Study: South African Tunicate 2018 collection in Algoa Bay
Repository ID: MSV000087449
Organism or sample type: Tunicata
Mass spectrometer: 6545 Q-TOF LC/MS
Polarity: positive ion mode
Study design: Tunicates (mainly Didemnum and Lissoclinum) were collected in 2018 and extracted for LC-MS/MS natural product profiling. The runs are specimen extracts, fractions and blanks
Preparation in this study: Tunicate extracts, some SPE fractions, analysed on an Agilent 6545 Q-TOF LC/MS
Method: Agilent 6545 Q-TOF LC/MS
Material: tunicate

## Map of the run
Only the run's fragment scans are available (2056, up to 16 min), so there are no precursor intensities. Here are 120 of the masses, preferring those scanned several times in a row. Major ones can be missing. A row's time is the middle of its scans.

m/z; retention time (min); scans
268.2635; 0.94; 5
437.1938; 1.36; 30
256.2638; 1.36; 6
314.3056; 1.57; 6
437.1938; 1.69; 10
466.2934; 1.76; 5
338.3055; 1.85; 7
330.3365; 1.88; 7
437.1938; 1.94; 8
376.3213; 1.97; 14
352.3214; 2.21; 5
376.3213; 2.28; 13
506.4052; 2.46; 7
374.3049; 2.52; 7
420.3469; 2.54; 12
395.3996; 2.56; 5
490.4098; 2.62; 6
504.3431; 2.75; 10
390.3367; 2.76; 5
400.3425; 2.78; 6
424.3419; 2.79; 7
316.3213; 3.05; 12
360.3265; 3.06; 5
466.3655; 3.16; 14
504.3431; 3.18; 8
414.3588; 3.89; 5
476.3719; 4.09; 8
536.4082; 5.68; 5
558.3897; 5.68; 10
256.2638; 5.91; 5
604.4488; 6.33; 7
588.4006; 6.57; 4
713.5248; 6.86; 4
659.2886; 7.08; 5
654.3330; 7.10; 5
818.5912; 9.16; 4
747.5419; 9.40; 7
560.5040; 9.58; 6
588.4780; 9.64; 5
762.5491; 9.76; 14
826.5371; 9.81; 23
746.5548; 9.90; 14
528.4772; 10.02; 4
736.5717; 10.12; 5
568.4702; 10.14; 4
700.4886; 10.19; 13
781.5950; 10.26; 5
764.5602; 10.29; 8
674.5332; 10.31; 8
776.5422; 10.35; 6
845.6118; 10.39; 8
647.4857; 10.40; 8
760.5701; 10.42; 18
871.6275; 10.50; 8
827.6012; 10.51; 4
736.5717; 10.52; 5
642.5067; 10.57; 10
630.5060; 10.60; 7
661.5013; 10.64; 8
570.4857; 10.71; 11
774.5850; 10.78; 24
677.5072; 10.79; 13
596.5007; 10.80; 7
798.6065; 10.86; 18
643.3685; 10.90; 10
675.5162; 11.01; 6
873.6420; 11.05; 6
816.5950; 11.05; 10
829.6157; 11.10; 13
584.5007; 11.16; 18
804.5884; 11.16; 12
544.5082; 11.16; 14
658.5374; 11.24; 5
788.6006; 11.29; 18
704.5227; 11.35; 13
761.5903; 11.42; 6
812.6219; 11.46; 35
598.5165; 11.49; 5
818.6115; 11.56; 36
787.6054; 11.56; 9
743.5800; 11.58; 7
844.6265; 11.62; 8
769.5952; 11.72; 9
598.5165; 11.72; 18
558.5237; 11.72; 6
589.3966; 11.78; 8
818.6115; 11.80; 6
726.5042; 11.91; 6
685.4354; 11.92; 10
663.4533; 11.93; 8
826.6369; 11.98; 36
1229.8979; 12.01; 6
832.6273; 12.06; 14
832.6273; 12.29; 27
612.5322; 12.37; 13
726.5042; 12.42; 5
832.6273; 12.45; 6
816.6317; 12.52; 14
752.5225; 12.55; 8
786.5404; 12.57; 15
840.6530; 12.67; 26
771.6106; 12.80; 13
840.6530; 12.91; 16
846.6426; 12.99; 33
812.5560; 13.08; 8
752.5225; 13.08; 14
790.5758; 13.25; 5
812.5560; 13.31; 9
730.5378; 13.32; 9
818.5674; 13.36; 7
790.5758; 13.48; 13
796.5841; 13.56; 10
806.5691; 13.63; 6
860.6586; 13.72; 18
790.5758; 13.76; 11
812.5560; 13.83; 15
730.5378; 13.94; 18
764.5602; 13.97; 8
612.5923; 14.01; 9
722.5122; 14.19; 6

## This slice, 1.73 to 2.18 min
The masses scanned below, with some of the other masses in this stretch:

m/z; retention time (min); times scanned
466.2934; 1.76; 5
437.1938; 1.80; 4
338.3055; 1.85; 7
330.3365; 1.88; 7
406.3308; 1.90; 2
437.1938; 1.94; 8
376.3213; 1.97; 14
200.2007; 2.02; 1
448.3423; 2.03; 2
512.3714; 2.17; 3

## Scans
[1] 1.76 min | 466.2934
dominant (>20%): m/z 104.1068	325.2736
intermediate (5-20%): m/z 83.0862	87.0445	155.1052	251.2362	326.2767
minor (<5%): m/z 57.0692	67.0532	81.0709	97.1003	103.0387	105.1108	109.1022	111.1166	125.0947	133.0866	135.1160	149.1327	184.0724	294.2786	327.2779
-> Level 3: LPE 17:1 | C22H44NO7P | [M+H]+.
Peak formulas, by exact mass: 57.0692 = C4H9+; 83.0862 = C6H11+; 87.0445 = C4H7O2+; 103.0387 = C4H7O3+; 111.1166 = C8H15+; 155.1052 = C9H15O2+; 251.2362 = C17H31O+; 294.2786 = C19H36NO+; 325.2736 = C20H37O3+

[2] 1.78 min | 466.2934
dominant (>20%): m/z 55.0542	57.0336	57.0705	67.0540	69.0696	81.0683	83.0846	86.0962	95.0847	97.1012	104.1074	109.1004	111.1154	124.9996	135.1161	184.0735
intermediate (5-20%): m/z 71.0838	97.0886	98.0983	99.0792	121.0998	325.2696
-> The ion is C22H45NO7P+. Confidence 0.95. Class: Glycerophospholipids. A better scan would help confirm this.
Peak formulas, by exact mass: 55.0542 = C4H7+; 57.0336 = C3H5O+; 57.0705 = C4H9+; 67.0540 = C5H7+; 69.0696 = C5H9+; 83.0846 = C6H11+; 86.0962 = C5H12N+; 95.0847 = C7H11+; 97.1012 = C7H13+; 99.0792 = C6H11O+; 104.1074 = C5H14NO+; 109.1004 = C8H13+; 121.0998 = C9H13+; 124.9996 = C2H6O4P+; 135.1161 = C10H15+

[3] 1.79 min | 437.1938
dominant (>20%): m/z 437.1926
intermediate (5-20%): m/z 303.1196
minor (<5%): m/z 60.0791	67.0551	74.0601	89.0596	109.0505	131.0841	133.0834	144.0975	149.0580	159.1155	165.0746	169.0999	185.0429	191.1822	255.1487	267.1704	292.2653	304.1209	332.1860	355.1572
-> The ion is C24H30NaO6+. A better scan would help confirm this.

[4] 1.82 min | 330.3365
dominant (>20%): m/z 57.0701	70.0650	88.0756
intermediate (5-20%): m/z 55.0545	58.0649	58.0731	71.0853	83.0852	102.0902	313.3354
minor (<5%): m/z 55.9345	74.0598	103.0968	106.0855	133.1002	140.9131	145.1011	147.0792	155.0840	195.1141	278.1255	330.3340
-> The ion is C20H44NO2+. Confidence 0.97.
Peak formulas, by exact mass: 55.0545 = C4H7+; 57.0701 = C4H9+; 71.0853 = C5H11+; 83.0852 = C6H11+; 330.3340 = C20H44NO2+ precursor

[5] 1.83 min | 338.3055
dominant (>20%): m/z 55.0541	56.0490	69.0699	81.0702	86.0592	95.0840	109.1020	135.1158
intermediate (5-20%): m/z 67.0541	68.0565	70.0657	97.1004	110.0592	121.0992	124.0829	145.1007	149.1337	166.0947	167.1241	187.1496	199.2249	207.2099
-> The ion is C21H40NO2+. Confidence 0.98.
Peak formulas, by exact mass: 55.0541 = C4H7+; 56.0490 = C3H6N+; 67.0541 = C5H7+; 69.0699 = C5H9+; 70.0657 = C4H8N+; 81.0702 = C6H9+; 86.0592 = C4H8NO+; 97.1004 = C7H13+; 110.0592 = C6H8NO+; 135.1158 = C10H15+; 145.1007 = C11H13+; 207.2099 = C15H27+

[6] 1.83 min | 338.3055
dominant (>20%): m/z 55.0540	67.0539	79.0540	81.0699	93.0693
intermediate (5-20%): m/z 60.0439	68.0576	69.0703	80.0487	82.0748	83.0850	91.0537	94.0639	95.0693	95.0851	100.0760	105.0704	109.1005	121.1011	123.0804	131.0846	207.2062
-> Best ion formula, uncertain: C21H40NO2+. Confidence 0.87.
Peak formulas, by exact mass: 55.0540 = C4H7+; 67.0539 = C5H7+; 69.0703 = C5H9+; 79.0540 = C6H7+; 81.0699 = C6H9+; 83.0850 = C6H11+; 91.0537 = C7H7+; 93.0693 = C7H9+; 95.0851 = C7H11+; 105.0704 = C8H9+; 109.1005 = C8H13+; 121.1011 = C9H13+; 123.0804 = C8H11O+; 131.0846 = C10H11+

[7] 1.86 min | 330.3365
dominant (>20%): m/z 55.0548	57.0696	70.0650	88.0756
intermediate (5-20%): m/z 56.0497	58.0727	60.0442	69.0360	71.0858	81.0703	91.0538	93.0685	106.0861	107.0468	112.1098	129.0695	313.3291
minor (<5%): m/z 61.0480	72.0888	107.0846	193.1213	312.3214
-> The ion is C20H44NO2+. Confidence 0.97.
Peak formulas, by exact mass: 55.0548 = C4H7+; 57.0696 = C4H9+; 71.0858 = C5H11+; 81.0703 = C6H9+; 107.0846 = C8H11+

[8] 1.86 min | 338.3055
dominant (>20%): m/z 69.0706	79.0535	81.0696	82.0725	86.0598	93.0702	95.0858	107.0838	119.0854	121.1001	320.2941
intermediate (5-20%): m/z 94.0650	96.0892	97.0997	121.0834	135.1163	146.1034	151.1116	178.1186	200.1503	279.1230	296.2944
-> The ion is C21H40NO2+. Confidence 0.99.
Peak formulas, by exact mass: 69.0706 = C5H9+; 79.0535 = C6H7+; 81.0696 = C6H9+; 86.0598 = C4H8NO+; 93.0702 = C7H9+; 94.0650 = C6H8N+; 95.0858 = C7H11+; 119.0854 = C9H11+; 121.1001 = C9H13+; 135.1163 = C10H15+; 151.1116 = C10H15O+; 296.2944 = C19H38NO+ loss of C2H2O; 320.2941 = C21H38NO+ loss of H2O

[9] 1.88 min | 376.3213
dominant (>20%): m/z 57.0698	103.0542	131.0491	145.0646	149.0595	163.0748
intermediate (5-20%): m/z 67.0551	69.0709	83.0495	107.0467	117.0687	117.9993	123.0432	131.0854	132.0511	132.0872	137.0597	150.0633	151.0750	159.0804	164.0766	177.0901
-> The ion is C24H42NO2+. Confidence 1.00.
Peak formulas, by exact mass: 57.0698 = C4H9+; 83.0495 = C5H7O+; 103.0542 = C8H7+; 117.0687 = C9H9+; 123.0432 = C7H7O2+; 131.0491 = C9H7O+; 131.0854 = C10H11+; 137.0597 = C8H9O2+; 145.0646 = C10H9O+; 149.0595 = C9H9O2+; 151.0750 = C9H11O2+; 159.0804 = C11H11O+; 163.0748 = C10H11O2+; 177.0901 = C11H13O2+

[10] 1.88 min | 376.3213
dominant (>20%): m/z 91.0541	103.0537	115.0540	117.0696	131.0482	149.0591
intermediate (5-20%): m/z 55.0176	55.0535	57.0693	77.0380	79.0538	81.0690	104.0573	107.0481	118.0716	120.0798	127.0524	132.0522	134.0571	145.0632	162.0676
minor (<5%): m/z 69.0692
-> Best ion formula, uncertain: C24H42NO2+. Confidence 0.77.
Peak formulas, by exact mass: 55.0176 = C3H3O+; 55.0535 = C4H7+; 57.0693 = C4H9+; 69.0692 = C5H9+; 77.0380 = C6H5+; 79.0538 = C6H7+; 81.0690 = C6H9+; 91.0541 = C7H7+; 103.0537 = C8H7+; 107.0481 = C7H7O+; 115.0540 = C9H7+; 117.0696 = C9H9+; 120.0798 = C8H10N+; 131.0482 = C9H7O+; 149.0591 = C9H9O2+

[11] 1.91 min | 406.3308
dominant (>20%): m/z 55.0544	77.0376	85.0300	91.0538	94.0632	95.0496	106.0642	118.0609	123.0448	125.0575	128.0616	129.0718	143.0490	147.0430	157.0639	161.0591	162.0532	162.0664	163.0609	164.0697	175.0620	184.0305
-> Best ion formula, uncertain: C25H44NO3+. A better scan would help confirm this.

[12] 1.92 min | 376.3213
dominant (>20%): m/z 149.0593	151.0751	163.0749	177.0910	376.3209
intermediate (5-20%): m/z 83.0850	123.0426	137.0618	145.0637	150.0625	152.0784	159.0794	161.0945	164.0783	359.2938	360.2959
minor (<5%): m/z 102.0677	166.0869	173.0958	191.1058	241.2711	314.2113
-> The ion is C24H42NO2+. Confidence 1.00. Class: Carboxylic acids and derivatives.
Peak formulas, by exact mass: 83.0850 = C6H11+; 145.0637 = C10H9O+; 149.0593 = C9H9O2+; 151.0751 = C9H11O2+; 159.0794 = C11H11O+; 163.0749 = C10H11O2+; 173.0958 = C12H13O+; 177.0910 = C11H13O2+; 191.1058 = C12H15O2+; 359.2938 = C24H39O2+ loss of NH3; 376.3209 = C24H42NO2+ precursor

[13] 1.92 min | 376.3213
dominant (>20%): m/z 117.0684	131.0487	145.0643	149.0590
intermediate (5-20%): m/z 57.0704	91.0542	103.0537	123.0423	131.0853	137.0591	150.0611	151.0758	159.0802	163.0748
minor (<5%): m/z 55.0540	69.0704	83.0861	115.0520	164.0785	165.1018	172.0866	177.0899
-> The ion is C24H42NO2+. Confidence 1.00.
Peak formulas, by exact mass: 57.0704 = C4H9+; 69.0704 = C5H9+; 91.0542 = C7H7+; 103.0537 = C8H7+; 131.0487 = C9H7O+; 131.0853 = C10H11+; 137.0591 = C8H9O2+; 145.0643 = C10H9O+; 149.0590 = C9H9O2+; 151.0758 = C9H11O2+; 159.0802 = C11H11O+; 163.0748 = C10H11O2+

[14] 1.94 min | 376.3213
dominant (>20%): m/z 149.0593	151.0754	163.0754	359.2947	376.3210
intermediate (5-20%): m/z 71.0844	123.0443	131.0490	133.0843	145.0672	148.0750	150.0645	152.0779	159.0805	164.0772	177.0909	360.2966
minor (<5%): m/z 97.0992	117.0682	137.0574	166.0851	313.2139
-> The ion is C24H42NO2+. Confidence 1.00.
Peak formulas, by exact mass: 71.0844 = C5H11+; 123.0443 = C7H7O2+; 131.0490 = C9H7O+; 148.0750 = C9H10NO+; 149.0593 = C9H9O2+; 151.0754 = C9H11O2+; 159.0805 = C11H11O+; 163.0754 = C10H11O2+; 166.0851 = C9H12NO2+; 177.0909 = C11H13O2+; 359.2947 = C24H39O2+ loss of NH3; 376.3210 = C24H42NO2+ precursor

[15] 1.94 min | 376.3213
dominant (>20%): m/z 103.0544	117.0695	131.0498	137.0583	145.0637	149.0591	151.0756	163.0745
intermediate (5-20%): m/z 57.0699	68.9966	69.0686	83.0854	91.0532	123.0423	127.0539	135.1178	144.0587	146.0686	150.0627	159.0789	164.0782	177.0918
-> The ion is C24H42NO2+. Confidence 1.00.
Peak formulas, by exact mass: 57.0699 = C4H9+; 68.9966 = C3HO2+; 83.0854 = C6H11+; 91.0532 = C7H7+; 103.0544 = C8H7+; 117.0695 = C9H9+; 127.0539 = C10H7+; 137.0583 = C8H9O2+; 145.0637 = C10H9O+; 149.0591 = C9H9O2+; 151.0756 = C9H11O2+; 163.0745 = C10H11O2+

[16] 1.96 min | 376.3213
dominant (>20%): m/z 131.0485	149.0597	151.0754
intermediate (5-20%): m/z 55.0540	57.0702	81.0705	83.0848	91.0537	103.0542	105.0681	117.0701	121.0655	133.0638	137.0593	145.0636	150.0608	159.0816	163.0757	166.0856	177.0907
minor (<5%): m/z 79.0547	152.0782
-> The ion is C24H42NO2+. Confidence 1.00.
Peak formulas, by exact mass: 55.0540 = C4H7+; 57.0702 = C4H9+; 79.0547 = C6H7+; 81.0705 = C6H9+; 83.0848 = C6H11+; 91.0537 = C7H7+; 103.0542 = C8H7+; 117.0701 = C9H9+; 131.0485 = C9H7O+; 133.0638 = C9H9O+; 137.0593 = C8H9O2+; 145.0636 = C10H9O+; 149.0597 = C9H9O2+; 151.0754 = C9H11O2+; 163.0757 = C10H11O2+; 166.0856 = C9H12NO2+; 177.0907 = C11H13O2+

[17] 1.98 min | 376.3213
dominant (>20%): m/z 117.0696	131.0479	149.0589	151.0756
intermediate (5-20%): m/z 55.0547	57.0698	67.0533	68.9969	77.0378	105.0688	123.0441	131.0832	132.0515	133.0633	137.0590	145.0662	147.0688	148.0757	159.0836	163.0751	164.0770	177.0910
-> Likely formula C24H41NO2 ([M+H]+, ion C24H42NO2+). Confidence 0.93.
Peak formulas, by exact mass: 55.0547 = C4H7+; 57.0698 = C4H9+; 67.0533 = C5H7+; 68.9969 = C3HO2+; 77.0378 = C6H5+; 105.0688 = C8H9+; 117.0696 = C9H9+; 123.0441 = C7H7O2+; 131.0479 = C9H7O+; 137.0590 = C8H9O2+; 148.0757 = C9H10NO+; 149.0589 = C9H9O2+; 151.0756 = C9H11O2+; 163.0751 = C10H11O2+; 177.0910 = C11H13O2+
Structure candidates for C24H41NO2 [M+H]+, most likely first: 0.12 CCCCCCCCCCCCCCCC1NCCc2cc(O)c(O)cc21 (in silico); 0.03 CCCCCCCCCCCCCCCCNC(C(=O)O)c1ccccc1; 0.85 none of these

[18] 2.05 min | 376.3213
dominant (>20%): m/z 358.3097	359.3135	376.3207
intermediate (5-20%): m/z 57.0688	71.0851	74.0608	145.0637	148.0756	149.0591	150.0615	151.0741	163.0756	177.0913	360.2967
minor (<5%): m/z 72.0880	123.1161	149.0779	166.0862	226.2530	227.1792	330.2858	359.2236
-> Best ion formula, uncertain: C24H42NO2+. Confidence 0.67.
Peak formulas, by exact mass: 57.0688 = C4H9+; 71.0851 = C5H11+; 74.0608 = C3H8NO+; 145.0637 = C10H9O+; 148.0756 = C9H10NO+; 149.0591 = C9H9O2+; 151.0741 = C9H11O2+; 163.0756 = C10H11O2+; 177.0913 = C11H13O2+; 358.3097 = C24H40NO+ loss of H2O; 376.3207 = C24H42NO2+ precursor

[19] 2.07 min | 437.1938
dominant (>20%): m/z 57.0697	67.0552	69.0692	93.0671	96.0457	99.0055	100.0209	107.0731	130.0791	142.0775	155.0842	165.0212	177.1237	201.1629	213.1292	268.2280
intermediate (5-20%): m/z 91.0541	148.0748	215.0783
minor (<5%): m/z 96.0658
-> Best ion formula, uncertain: C24H30NaO6+. A better scan would help confirm this. Confidence 0.80.
Peak formulas, by exact mass: 57.0697 = C4H9+; 69.0692 = C5H9+; 91.0541 = C7H7+; 99.0055 = C2H4NaO3+; 142.0775 = C11H10+•; 155.0842 = C12H11+; 177.1237 = C10H18NaO+; 201.1629 = C15H21+

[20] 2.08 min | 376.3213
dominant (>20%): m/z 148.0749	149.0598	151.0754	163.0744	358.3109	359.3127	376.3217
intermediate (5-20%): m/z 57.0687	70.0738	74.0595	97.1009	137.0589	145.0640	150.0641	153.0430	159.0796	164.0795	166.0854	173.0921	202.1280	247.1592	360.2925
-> Best ion formula, uncertain: C24H42NO2+. Confidence 0.67.
Peak formulas, by exact mass: 57.0687 = C4H9+; 74.0595 = C3H8NO+; 97.1009 = C7H13+; 137.0589 = C8H9O2+; 145.0640 = C10H9O+; 148.0749 = C9H10NO+; 149.0598 = C9H9O2+; 151.0754 = C9H11O2+; 159.0796 = C11H11O+; 163.0744 = C10H11O2+; 166.0854 = C9H12NO2+; 358.3109 = C24H40NO+ loss of H2O; 376.3217 = C24H42NO2+ precursor

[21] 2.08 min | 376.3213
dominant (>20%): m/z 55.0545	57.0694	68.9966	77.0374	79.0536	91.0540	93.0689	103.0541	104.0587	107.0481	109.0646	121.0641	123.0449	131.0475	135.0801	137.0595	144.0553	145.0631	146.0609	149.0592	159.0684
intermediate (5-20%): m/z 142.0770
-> Best ion formula, uncertain: C24H42NO2+. Confidence 0.71.
Peak formulas, by exact mass: 55.0545 = C4H7+; 57.0694 = C4H9+; 68.9966 = C3HO2+; 77.0374 = C6H5+; 79.0536 = C6H7+; 91.0540 = C7H7+; 93.0689 = C7H9+; 103.0541 = C8H7+; 107.0481 = C7H7O+; 109.0646 = C7H9O+; 121.0641 = C8H9O+; 135.0801 = C9H11O+; 137.0595 = C8H9O2+; 142.0770 = C11H10+•; 149.0592 = C9H9O2+

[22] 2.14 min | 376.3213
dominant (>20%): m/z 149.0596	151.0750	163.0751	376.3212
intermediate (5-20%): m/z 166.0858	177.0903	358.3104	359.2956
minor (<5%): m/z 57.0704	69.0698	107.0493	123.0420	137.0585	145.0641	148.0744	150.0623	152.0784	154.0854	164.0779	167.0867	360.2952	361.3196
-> The ion is C24H42NO2+. Confidence 1.00. Class: Carboxylic acids and derivatives.
Peak formulas, by exact mass: 57.0704 = C4H9+; 69.0698 = C5H9+; 107.0493 = C7H7O+; 137.0585 = C8H9O2+; 145.0641 = C10H9O+; 148.0744 = C9H10NO+; 149.0596 = C9H9O2+; 151.0750 = C9H11O2+; 163.0751 = C10H11O2+; 166.0858 = C9H12NO2+; 177.0903 = C11H13O2+; 358.3104 = C24H40NO+ loss of H2O; 376.3212 = C24H42NO2+ precursor

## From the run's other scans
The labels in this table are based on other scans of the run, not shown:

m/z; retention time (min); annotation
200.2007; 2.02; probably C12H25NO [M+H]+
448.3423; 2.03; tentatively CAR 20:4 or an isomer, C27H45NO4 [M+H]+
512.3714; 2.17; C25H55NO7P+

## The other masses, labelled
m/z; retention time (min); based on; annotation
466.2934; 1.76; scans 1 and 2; LPE 17:1, C22H44NO7P [M+H]+
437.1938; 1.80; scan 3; probably C24H30NaO6+
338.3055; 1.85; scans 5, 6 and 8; C21H40NO2+
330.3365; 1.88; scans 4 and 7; C20H44NO2+
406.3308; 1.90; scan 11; tentatively C25H44NO3+
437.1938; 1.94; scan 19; tentatively C24H30NaO6+
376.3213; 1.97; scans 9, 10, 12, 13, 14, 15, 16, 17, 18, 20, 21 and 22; probably C24H41NO2 [M+H]+